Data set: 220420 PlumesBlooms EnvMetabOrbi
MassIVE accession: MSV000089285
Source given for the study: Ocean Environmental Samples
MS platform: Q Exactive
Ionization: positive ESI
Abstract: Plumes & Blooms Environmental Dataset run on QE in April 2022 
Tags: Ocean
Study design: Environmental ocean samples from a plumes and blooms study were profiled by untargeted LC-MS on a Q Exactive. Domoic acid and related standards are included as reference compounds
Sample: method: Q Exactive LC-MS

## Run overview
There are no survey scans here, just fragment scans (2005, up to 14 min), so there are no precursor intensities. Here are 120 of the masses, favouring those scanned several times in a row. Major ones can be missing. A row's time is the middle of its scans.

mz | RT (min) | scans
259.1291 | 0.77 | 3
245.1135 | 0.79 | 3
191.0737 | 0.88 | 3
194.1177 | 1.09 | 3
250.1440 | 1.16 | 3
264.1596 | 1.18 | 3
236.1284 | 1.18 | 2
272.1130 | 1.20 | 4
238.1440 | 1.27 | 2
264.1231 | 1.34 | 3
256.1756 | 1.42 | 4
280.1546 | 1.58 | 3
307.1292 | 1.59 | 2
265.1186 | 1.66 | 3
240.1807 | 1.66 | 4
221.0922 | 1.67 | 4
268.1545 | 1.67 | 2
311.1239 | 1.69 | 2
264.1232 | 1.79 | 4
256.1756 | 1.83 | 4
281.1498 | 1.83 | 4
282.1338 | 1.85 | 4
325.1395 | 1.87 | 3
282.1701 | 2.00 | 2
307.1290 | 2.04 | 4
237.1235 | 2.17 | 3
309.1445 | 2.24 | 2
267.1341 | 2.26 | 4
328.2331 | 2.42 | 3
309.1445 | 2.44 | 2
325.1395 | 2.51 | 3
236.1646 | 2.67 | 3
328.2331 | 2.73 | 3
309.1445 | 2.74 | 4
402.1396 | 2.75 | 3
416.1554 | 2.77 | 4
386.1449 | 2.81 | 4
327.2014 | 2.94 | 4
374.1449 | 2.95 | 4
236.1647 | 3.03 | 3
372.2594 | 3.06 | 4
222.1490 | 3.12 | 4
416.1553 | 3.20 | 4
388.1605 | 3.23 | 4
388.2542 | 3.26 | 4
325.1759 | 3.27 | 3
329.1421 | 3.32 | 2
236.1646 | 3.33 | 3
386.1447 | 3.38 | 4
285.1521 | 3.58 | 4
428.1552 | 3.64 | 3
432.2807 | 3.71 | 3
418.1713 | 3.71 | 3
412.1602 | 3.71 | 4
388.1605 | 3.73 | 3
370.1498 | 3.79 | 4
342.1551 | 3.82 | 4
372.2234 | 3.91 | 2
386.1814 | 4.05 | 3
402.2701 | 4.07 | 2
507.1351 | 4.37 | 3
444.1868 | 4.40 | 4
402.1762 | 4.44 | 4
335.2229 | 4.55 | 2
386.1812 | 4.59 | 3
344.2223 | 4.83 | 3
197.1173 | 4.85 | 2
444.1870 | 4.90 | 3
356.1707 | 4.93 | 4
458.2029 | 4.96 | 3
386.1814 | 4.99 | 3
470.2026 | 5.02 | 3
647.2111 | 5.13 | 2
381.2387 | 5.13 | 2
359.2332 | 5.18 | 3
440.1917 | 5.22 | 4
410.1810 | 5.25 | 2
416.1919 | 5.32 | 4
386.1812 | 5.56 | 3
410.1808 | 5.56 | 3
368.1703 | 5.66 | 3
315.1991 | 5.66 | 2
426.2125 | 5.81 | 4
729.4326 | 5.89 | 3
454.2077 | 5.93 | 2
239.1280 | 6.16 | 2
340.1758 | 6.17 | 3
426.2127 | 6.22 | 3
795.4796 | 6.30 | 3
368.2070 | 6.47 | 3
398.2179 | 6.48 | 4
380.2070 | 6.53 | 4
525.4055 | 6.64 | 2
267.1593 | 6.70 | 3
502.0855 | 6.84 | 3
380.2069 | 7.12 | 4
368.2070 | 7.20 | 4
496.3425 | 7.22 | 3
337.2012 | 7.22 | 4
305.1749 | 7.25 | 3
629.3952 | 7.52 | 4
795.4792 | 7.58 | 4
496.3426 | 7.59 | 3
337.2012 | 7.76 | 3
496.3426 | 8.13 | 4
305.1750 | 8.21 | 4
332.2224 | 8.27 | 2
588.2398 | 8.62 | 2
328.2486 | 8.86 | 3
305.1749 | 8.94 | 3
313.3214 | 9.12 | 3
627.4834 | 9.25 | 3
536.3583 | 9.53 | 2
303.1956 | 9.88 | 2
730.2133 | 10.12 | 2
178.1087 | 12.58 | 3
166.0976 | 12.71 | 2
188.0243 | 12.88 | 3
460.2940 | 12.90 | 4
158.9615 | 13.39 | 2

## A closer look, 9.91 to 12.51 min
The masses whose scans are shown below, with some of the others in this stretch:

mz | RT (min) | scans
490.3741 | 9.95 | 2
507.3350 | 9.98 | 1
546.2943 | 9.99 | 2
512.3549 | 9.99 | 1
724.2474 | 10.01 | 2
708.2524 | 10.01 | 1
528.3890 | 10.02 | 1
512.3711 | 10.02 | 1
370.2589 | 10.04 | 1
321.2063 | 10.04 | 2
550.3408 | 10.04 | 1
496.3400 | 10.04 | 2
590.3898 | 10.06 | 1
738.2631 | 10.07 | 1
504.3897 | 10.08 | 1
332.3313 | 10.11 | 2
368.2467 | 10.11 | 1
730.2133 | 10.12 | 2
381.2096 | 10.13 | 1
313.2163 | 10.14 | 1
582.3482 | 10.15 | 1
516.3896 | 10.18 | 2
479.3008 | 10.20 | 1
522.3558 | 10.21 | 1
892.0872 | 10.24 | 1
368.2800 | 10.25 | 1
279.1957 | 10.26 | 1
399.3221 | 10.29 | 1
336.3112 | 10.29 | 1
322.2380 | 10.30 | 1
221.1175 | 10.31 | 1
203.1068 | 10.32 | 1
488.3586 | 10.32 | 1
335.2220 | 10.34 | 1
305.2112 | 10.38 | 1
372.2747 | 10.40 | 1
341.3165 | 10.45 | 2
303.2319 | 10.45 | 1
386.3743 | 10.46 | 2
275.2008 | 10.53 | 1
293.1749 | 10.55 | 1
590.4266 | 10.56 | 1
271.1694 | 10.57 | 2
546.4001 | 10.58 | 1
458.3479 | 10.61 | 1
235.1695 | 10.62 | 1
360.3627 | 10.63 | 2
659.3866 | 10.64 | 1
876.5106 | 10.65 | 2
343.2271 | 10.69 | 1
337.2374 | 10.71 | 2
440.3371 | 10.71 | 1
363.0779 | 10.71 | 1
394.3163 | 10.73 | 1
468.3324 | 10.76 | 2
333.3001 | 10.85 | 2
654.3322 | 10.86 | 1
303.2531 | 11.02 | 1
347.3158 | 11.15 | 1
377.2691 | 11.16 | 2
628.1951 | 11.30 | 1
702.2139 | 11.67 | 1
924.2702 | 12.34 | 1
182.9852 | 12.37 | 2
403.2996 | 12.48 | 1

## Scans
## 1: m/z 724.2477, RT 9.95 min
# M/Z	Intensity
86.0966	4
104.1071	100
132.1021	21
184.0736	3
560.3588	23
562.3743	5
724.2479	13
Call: Fragments with one fitting formula: 132.1021 C6H14NO2+, 104.1071 C5H14NO+. Commonly read as 104.1071 (choline), though other structures fit. Formula: undetermined. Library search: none.

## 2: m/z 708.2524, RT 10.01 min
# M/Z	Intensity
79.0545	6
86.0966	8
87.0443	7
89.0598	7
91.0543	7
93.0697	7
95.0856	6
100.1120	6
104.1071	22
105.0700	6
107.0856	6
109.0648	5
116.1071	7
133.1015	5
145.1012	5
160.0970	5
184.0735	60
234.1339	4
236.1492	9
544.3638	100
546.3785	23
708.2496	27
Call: Fragments with one fitting formula: 160.0970 C7H14NO3+, 145.1012 C11H13+, 116.1071 C6H14NO+, 107.0856 C8H11+, 105.0700 C8H9+, 104.1071 C5H14NO+, 100.1120 C6H14N+, 95.0856 C7H11+, 93.0697 C7H9+, 91.0543 C7H7+, 89.0598 C4H9O2+, 87.0443 C4H7O2+, 86.0966 C5H12N+, 79.0545 C6H7+. Commonly read as 104.1071 (choline), though other structures fit. Formula: undetermined. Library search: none.

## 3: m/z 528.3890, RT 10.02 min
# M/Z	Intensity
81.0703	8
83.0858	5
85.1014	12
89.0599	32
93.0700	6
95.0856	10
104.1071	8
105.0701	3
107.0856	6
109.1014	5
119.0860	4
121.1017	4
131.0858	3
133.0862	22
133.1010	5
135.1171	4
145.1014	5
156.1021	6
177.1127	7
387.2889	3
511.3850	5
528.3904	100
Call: Tentative formulas, best first: C29H54NO7+ 0.75. Under C29H54NO7+: fragments: 156.1021 C8H14NO2+, 145.1014 C11H13+, 135.1171 C10H15+, 133.1010 C10H13+, 131.0858 C10H11+, 121.1017 C9H13+, 119.0860 C9H11+, 109.1014 C8H13+, 107.0856 C8H11+, 105.0701 C8H9+, 104.1071 C5H14NO+, 95.0856 C7H11+, 93.0700 C7H9+, 85.1014 C6H13+, 83.0858 C6H11+, 81.0703 C6H9+. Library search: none.

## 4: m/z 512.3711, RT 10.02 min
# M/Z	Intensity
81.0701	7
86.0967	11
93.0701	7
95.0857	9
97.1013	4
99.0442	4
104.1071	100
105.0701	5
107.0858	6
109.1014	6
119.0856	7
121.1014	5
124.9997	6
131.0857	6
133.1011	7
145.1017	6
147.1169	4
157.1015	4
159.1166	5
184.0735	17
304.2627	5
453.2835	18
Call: Likely formula C25H54NO7P ([M+H]+, ion C25H55NO7P+). Class: Glycerophospholipids.
Possible structures for C25H54NO7P [M+H]+ (probability):
1-O-(2-methoxyhexadecyl)-glycerol-3-phosphocholine, CCCCCCCCCCCCCCC(COCC(O)COP(=O)([O-])OCC[N+](C)(C)C)OC (23%)
other (77%)
Peak formulas, by exact mass:
81.0701: C6H9+
86.0967: C5H12N+
93.0701: C7H9+
95.0857: C7H11+
99.0442: C5H7O2+
104.1071: C5H14NO+
105.0701: C8H9+
107.0858: C8H11+
109.1014: C8H13+
119.0856: C9H11+
121.1014: C9H13+
124.9997: C2H6O4P+
131.0857: C10H11+
133.1011: C10H13+
145.1017: C11H13+
147.1169: C11H15+
157.1015: C12H13+
159.1166: C12H15+
184.0735: C5H15NO4P+

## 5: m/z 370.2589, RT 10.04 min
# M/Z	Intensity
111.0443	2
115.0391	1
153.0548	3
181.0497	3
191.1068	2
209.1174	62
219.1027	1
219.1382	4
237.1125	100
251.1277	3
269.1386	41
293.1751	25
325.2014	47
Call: Best ion formula, uncertain: C20H36NO5+.
Peak formulas, by exact mass:
209.1174: C12H17O3+ loss of C8H19NO2
269.1386: C14H21O5+ loss of C6H15N
293.1751: C17H25O4+
325.2014: C18H29O5+ loss of C2H7N

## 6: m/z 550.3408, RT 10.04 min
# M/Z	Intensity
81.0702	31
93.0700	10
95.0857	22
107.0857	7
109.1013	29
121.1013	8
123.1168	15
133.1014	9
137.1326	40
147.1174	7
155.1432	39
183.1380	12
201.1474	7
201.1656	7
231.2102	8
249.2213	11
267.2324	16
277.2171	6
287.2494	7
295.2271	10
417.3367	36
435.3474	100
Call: Likely formula C27H48O8S ([M+NH4]+, ion C27H52NO8S+).
Peak formulas, by exact mass:
81.0702: C6H9+
93.0700: C7H9+
95.0857: C7H11+
107.0857: C8H11+
109.1013: C8H13+
121.1013: C9H13+
123.1168: C9H15+
133.1014: C10H13+
137.1326: C10H17+
147.1174: C11H15+
155.1432: C10H19O+
183.1380: C11H19O2+
231.2102: C17H27+
249.2213: C17H29O+
267.2324: C17H31O2+
277.2171: C18H29O2+
295.2271: C18H31O3+

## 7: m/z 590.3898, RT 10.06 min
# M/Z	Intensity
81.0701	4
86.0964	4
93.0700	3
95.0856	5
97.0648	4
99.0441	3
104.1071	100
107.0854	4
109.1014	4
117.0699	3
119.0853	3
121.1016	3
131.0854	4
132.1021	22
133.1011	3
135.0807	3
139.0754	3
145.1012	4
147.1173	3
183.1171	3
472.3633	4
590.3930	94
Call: Best ion formula, uncertain: C30H56NO10+. A better scan would help confirm this.
Peak formulas, by exact mass:
95.0856: C7H11+
107.0854: C8H11+
472.3633: C26H50NO6+ loss of C4H6O4
590.3930: C30H56NO10+ precursor

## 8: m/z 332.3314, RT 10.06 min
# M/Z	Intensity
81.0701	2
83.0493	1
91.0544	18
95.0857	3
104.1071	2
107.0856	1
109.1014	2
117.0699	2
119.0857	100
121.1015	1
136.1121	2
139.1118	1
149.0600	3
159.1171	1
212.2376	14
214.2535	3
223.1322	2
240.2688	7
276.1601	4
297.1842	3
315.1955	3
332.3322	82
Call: [M]+ of C23H42N; a weak lead is dodecyl-[(4-ethylphenyl)methyl]-dimethylazanium, CCCCCCCCCCCC[N+](C)(C)Cc1ccc(CC)cc1 or something close to it. Class: Benzene and substituted derivatives.
Peak formulas, by exact mass:
91.0544: C7H7+
119.0857: C9H11+
212.2376: C14H30N+ loss of C9H12
240.2688: C16H34N+ loss of C7H8
332.3322: C23H42N+ precursor

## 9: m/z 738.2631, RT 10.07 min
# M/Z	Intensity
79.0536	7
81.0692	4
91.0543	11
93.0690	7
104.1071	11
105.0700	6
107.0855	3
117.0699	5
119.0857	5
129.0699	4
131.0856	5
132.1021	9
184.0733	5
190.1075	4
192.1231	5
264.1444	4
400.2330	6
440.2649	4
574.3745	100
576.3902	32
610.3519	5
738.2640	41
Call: Fragments with one fitting formula: 132.1021 C6H14NO2+, 131.0856 C10H11+, 105.0700 C8H9+, 104.1071 C5H14NO+, 91.0543 C7H7+. Formula: undetermined. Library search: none.

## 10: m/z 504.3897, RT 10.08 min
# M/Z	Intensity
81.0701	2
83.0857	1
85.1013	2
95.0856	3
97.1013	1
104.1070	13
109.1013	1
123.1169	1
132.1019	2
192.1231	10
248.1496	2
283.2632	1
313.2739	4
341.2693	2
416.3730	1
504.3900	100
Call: Formula only (level 4): ion C27H54NO7+; adduct uncertain.
Peak formulas, by exact mass:
81.0701: C6H9+
83.0857: C6H11+
85.1013: C6H13+
95.0856: C7H11+
97.1013: C7H13+
109.1013: C8H13+
123.1169: C9H15+
192.1231: C8H18NO4+
248.1496: C11H22NO5+
283.2632: C18H35O2+
313.2739: C19H37O3+ loss of C8H17NO4
341.2693: C20H37O4+ loss of C7H17NO3
416.3730: C24H50NO4+ loss of C3H4O3
504.3900: C27H54NO7+ precursor

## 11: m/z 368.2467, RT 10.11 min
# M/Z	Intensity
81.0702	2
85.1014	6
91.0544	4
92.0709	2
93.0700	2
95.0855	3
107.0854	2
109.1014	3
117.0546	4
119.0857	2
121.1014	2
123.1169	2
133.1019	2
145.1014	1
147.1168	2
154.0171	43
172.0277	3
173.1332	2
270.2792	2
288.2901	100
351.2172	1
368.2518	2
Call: Likely formula C17H37NO5S ([M+H]+, ion C17H38NO5S+).
Peak formulas, by exact mass:
85.1014: C6H13+
91.0544: C7H7+
117.0546: C5H9O3+
154.0171: C3H8NO4S+
288.2901: C17H38NO2+ loss of SO3

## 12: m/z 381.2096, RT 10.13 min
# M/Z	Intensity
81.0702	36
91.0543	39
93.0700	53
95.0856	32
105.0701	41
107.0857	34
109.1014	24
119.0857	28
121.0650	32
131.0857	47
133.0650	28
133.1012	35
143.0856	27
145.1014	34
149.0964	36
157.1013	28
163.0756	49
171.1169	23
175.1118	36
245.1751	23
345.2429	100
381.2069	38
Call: Fragments with one fitting formula: 171.1169 C13H15+, 157.1013 C12H13+, 149.0964 C10H13O+, 145.1014 C11H13+, 143.0856 C11H11+, 133.1012 C10H13+, 131.0857 C10H11+, 121.0650 C8H9O+, 119.0857 C9H11+, 109.1014 C8H13+, 107.0857 C8H11+, 105.0701 C8H9+, 95.0856 C7H11+, 93.0700 C7H9+, 91.0543 C7H7+, 81.0702 C6H9+. Commonly read as 91.0543 (benzyl or tropylium), though other structures fit. Formula: undetermined. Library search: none.

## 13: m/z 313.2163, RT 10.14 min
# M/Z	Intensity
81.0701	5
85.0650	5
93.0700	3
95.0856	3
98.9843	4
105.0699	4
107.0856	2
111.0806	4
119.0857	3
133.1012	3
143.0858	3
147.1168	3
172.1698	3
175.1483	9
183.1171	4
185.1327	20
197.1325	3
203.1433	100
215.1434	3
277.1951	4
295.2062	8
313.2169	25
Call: Ion formula C21H29O2+; adduct and structure open.
Peak formulas, by exact mass:
81.0701: C6H9+
85.0650: C5H9O+
111.0806: C7H11O+
175.1483: C13H19+ loss of C8H10O2
185.1327: C14H17+ loss of C7H12O2
203.1433: C14H19O+ loss of C7H10O
277.1951: C21H25+ loss of 2 H2O
295.2062: C21H27O+ loss of H2O
313.2169: C21H29O2+ precursor

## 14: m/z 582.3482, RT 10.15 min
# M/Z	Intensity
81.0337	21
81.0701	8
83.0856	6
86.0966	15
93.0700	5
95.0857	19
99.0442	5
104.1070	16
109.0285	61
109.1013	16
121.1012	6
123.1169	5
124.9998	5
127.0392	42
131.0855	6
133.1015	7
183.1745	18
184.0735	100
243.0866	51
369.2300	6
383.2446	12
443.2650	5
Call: Fragments with one fitting formula: 133.1015 C10H13+, 131.0855 C10H11+, 127.0392 C6H7O3+, 123.1169 C9H15+, 121.1012 C9H13+, 109.1013 C8H13+, 109.0285 C6H5O2+, 104.1070 C5H14NO+, 95.0857 C7H11+, 93.0700 C7H9+, 86.0966 C5H12N+, 83.0856 C6H11+, 81.0701 C6H9+, 81.0337 C5H5O+. Commonly read as 104.1070 (choline), though other structures fit. Formula: undetermined. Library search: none.

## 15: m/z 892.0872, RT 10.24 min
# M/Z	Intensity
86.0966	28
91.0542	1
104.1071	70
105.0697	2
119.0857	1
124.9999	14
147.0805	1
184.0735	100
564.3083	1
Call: Fragments with one fitting formula: 104.1071 C5H14NO+, 86.0966 C5H12N+. Commonly read as 104.1071 (choline), though other structures fit. Formula: undetermined. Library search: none.

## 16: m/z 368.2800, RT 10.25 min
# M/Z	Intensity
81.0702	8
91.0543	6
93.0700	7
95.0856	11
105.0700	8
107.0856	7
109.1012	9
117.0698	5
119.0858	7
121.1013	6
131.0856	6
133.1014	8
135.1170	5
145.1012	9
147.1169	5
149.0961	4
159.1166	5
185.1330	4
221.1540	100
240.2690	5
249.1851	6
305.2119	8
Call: Ion formula C21H38NO4+; adduct and structure open.
Peak formulas, by exact mass:
81.0702: C6H9+
91.0543: C7H7+
93.0700: C7H9+
95.0856: C7H11+
105.0700: C8H9+
107.0856: C8H11+
109.1012: C8H13+
117.0698: C9H9+
119.0858: C9H11+
121.1013: C9H13+
131.0856: C10H11+
133.1014: C10H13+
135.1170: C10H15+
145.1012: C11H13+
147.1169: C11H15+
149.0961: C10H13O+
159.1166: C12H15+
185.1330: C14H17+
221.1540: C14H21O2+ loss of C7H17NO2
240.2690: C16H34N+ loss of C5H4O4
249.1851: C16H25O2+ loss of C5H13NO2
305.2119: C19H29O3+

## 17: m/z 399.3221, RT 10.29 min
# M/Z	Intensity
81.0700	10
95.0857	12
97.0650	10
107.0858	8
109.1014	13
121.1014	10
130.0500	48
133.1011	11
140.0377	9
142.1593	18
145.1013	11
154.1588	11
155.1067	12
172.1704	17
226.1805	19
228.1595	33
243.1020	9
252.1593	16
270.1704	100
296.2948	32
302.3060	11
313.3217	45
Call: Likely formula C22H42N2O4 ([M+H]+, ion C22H43N2O4+).
Peak formulas, by exact mass:
81.0700: C6H9+
95.0857: C7H11+
97.0650: C6H9O+
107.0858: C8H11+
109.1014: C8H13+
121.1014: C9H13+
130.0500: C5H8NO3+
133.1011: C10H13+
142.1593: C9H20N+
145.1013: C11H13+
154.1588: C10H20N+
155.1067: C9H15O2+
172.1704: C10H22NO+
226.1805: C13H24NO2+ loss of C9H19NO2
228.1595: C12H22NO3+ loss of C10H21NO
270.1704: C14H24NO4+ loss of C8H19N
296.2948: C19H38NO+ loss of C3H5NO3
302.3060: C18H40NO2+ loss of C4H3NO2
313.3217: C19H41N2O+ loss of C3H2O3

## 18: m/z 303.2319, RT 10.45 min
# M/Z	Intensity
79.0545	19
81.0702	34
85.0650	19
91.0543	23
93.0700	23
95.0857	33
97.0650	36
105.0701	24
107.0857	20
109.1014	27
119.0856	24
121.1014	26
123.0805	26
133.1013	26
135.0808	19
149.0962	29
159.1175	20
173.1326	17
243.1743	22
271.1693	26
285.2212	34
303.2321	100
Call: Ion formula C20H31O2+; adduct and structure open.
Peak formulas, by exact mass:
79.0545: C6H7+
81.0702: C6H9+
85.0650: C5H9O+
91.0543: C7H7+
93.0700: C7H9+
95.0857: C7H11+
97.0650: C6H9O+
105.0701: C8H9+ loss of C12H22O2
107.0857: C8H11+ loss of C12H20O2
109.1014: C8H13+ loss of C12H18O2
119.0856: C9H11+ loss of C11H20O2
121.1014: C9H13+ loss of C11H18O2
123.0805: C8H11O+ loss of C12H20O
133.1013: C10H13+ loss of C10H18O2
135.0808: C9H11O+ loss of C11H20O
149.0962: C10H13O+ loss of C10H18O
159.1175: C12H15+ loss of C8H16O2
173.1326: C13H17+ loss of C7H14O2
243.1743: C17H23O+ loss of C3H8O
285.2212: C20H29O+ loss of H2O
303.2321: C20H31O2+ precursor

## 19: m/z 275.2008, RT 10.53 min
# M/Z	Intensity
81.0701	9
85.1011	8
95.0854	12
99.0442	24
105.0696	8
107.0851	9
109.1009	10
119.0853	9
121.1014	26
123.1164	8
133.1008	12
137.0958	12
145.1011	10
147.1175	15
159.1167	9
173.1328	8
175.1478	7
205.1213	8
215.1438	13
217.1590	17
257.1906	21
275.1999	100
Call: Ion formula C18H27O2+; adduct and structure open.
Peak formulas, by exact mass:
81.0701: C6H9+ loss of C12H18O2
85.1011: C6H13+ loss of C12H14O2
95.0854: C7H11+ loss of C11H16O2
99.0442: C5H7O2+ loss of C13H20
105.0696: C8H9+ loss of C10H18O2
107.0851: C8H11+ loss of C10H16O2
109.1009: C8H13+ loss of C10H14O2
119.0853: C9H11+ loss of C9H16O2
121.1014: C9H13+ loss of C9H14O2
123.1164: C9H15+ loss of C9H12O2
133.1008: C10H13+ loss of C8H14O2
137.0958: C9H13O+ loss of C9H14O
145.1011: C11H13+ loss of C7H14O2
147.1175: C11H15+ loss of C7H12O2
159.1167: C12H15+ loss of C6H12O2
173.1328: C13H17+ loss of C5H10O2
175.1478: C13H19+ loss of C5H8O2
215.1438: C15H19O+ loss of C3H8O
217.1590: C15H21O+ loss of C3H6O
257.1906: C18H25O+ loss of H2O
275.1999: C18H27O2+ precursor

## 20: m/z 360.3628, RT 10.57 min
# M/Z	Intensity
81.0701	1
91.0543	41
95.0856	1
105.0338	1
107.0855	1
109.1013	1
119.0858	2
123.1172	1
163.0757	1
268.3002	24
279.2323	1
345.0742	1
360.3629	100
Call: Ion formula C25H46N+; adduct and structure open. Class: Benzene and substituted derivatives.
Peak formulas, by exact mass:
91.0543: C7H7+
119.0858: C9H11+
268.3002: C18H38N+ loss of C7H8
360.3629: C25H46N+ precursor

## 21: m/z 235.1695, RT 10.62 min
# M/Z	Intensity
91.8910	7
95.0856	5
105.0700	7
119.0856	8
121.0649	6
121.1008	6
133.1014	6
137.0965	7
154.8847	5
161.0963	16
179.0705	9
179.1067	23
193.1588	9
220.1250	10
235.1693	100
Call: Likely formula C15H22O2 ([M+H]+, ion C15H23O2+). Class: Prenol lipids.
Possible structures for C15H22O2 [M+H]+ (probability):
3,5-Ditert-butyl-4-hydroxybenzaldehyde, CC(C)(C)c1cc(C=O)cc(C(C)(C)C)c1O (13%)
other (87%)
Peak formulas, by exact mass:
95.0856: C7H11+ loss of C8H12O2
105.0700: C8H9+ loss of C7H14O2
119.0856: C9H11+ loss of C6H12O2
121.0649: C8H9O+ loss of C7H14O
121.1008: C9H13+ loss of C6H10O2
133.1014: C10H13+ loss of C5H10O2
137.0965: C9H13O+ loss of C6H10O
161.0963: C11H13O+ loss of C4H10O
179.1067: C11H15O2+ loss of C4H8
193.1588: C13H21O+ loss of C2H2O
235.1693: C15H23O2+ precursor

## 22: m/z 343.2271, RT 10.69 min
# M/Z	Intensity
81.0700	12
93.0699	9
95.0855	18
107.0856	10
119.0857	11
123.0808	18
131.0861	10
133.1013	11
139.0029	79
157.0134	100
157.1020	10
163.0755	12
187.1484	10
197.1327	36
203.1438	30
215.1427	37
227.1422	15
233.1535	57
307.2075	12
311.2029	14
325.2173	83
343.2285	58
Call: Ion formula C22H31O3+; adduct and structure open.
Peak formulas, by exact mass:
81.0700: C6H9+
93.0699: C7H9+
95.0855: C7H11+
107.0856: C8H11+
119.0857: C9H11+
123.0808: C8H11O+
131.0861: C10H11+
133.1013: C10H13+
157.1020: C12H13+ loss of C10H18O3
163.0755: C10H11O2+ loss of C12H20O
187.1484: C14H19+ loss of C8H12O3
197.1327: C15H17+ loss of C7H14O3
203.1438: C14H19O+ loss of C8H12O2
215.1427: C15H19O+ loss of C7H12O2
233.1535: C15H21O2+ loss of C7H10O
325.2173: C22H29O2+ loss of H2O
343.2285: C22H31O3+ precursor

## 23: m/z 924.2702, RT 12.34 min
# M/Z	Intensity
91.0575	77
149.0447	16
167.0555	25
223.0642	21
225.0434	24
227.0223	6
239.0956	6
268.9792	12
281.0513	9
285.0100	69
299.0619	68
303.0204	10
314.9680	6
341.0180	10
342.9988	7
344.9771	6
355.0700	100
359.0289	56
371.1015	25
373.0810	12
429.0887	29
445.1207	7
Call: Reads as siloxane background ion.

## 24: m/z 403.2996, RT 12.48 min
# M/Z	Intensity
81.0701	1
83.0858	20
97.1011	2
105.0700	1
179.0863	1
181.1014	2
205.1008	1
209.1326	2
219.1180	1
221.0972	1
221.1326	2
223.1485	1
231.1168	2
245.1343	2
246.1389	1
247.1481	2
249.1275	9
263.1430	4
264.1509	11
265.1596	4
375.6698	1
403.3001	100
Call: Tentative formulas, best first: C29H39O+ 0.80. Under C29H39O+: peaks explained: 265.1596 C19H21O+, 263.1430 C19H19O+, 249.1275 C18H17O+, 247.1481 C19H19+, 231.1168 C18H15+, 223.1485 C17H19+, 221.1326 C17H17+, 221.0972 C16H13O+, 219.1180 C17H15+, 209.1326 C16H17+, 205.1008 C16H13+, 181.1014 C14H13+, 179.0863 C14H11+, 105.0700 C8H9+, 97.1011 C7H13+, 83.0858 C6H11+, 81.0701 C6H9+. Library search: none.

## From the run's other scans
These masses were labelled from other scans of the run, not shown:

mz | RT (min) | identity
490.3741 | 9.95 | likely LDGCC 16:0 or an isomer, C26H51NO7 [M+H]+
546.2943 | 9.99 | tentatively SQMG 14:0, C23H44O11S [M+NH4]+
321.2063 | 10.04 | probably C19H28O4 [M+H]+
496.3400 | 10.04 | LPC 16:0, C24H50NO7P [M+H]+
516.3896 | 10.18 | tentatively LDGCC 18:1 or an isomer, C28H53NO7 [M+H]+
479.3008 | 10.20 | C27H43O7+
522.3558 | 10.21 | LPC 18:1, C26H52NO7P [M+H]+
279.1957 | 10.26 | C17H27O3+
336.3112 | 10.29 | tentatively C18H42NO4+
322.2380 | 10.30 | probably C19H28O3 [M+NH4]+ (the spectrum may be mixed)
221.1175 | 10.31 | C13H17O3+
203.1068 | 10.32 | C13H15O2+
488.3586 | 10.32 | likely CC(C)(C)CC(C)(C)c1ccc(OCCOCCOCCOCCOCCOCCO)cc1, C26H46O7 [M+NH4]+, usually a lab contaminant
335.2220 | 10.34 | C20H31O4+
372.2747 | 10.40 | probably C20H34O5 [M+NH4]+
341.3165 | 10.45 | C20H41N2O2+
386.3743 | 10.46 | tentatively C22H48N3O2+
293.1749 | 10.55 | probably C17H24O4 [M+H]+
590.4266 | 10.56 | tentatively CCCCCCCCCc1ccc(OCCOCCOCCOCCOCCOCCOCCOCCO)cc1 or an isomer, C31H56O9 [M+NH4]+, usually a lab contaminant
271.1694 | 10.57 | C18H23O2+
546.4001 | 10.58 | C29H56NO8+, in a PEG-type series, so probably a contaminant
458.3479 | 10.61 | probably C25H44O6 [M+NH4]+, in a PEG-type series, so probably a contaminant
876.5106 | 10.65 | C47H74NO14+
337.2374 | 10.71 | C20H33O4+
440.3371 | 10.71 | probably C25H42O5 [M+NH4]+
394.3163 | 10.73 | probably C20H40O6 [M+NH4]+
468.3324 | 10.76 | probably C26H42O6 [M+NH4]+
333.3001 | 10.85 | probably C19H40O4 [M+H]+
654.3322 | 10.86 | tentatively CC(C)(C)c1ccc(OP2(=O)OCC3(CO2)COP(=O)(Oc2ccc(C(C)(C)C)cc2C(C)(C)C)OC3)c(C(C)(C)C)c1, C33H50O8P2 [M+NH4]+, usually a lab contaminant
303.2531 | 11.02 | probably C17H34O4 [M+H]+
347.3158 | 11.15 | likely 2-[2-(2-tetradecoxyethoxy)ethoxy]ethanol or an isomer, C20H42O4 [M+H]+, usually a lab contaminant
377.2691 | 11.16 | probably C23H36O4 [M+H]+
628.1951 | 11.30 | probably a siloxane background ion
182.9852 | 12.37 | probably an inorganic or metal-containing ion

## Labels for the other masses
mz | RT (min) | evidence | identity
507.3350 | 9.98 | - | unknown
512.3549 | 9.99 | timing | probably [M+Na]+ of the molecule that gives 490.3741 (likely LDGCC 16:0 or an isomer)
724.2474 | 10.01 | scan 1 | unknown
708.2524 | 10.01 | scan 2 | unknown
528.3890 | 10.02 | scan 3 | unknown
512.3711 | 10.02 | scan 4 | probably C25H54NO7P [M+H]+
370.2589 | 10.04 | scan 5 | tentatively C20H36NO5+
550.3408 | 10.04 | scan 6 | probably C27H48O8S [M+NH4]+
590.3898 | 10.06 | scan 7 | tentatively C30H56NO10+
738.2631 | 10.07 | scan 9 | unknown
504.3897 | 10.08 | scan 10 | C27H54NO7+
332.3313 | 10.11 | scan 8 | tentatively dodecyl-[(4-ethylphenyl)methyl]-dimethylazanium or an isomer, C23H42N [M]+, usually a lab contaminant
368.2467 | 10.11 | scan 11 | probably C17H37NO5S [M+H]+
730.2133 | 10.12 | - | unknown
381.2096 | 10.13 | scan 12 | unknown
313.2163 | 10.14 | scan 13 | C21H29O2+
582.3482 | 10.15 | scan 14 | unknown
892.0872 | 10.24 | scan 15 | unknown
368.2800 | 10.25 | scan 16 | C21H38NO4+
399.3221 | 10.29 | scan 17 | probably C22H42N2O4 [M+H]+
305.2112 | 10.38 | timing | probably [M+H]+ of the molecule that gives 322.2380 (C19H28O3)
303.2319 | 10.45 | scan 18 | C20H31O2+
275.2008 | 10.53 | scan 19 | C18H27O2+
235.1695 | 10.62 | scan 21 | probably C15H22O2 [M+H]+
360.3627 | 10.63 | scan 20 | C25H46N+
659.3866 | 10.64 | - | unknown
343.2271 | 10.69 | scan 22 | C22H31O3+
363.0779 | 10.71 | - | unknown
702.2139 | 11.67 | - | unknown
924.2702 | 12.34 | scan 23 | probably a siloxane background ion
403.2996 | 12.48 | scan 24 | unknown

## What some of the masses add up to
- At 9.95 min, 2 masses probably come from one molecule, likely LDGCC 16:0 or an isomer (C26H51NO7): 490.3741 [M+H]+ and 512.3549 [M+Na]+.
- At 10.30 min, 2 masses probably come from one molecule, C19H28O3: 322.2380 [M+NH4]+ and 305.2112 [M+H]+.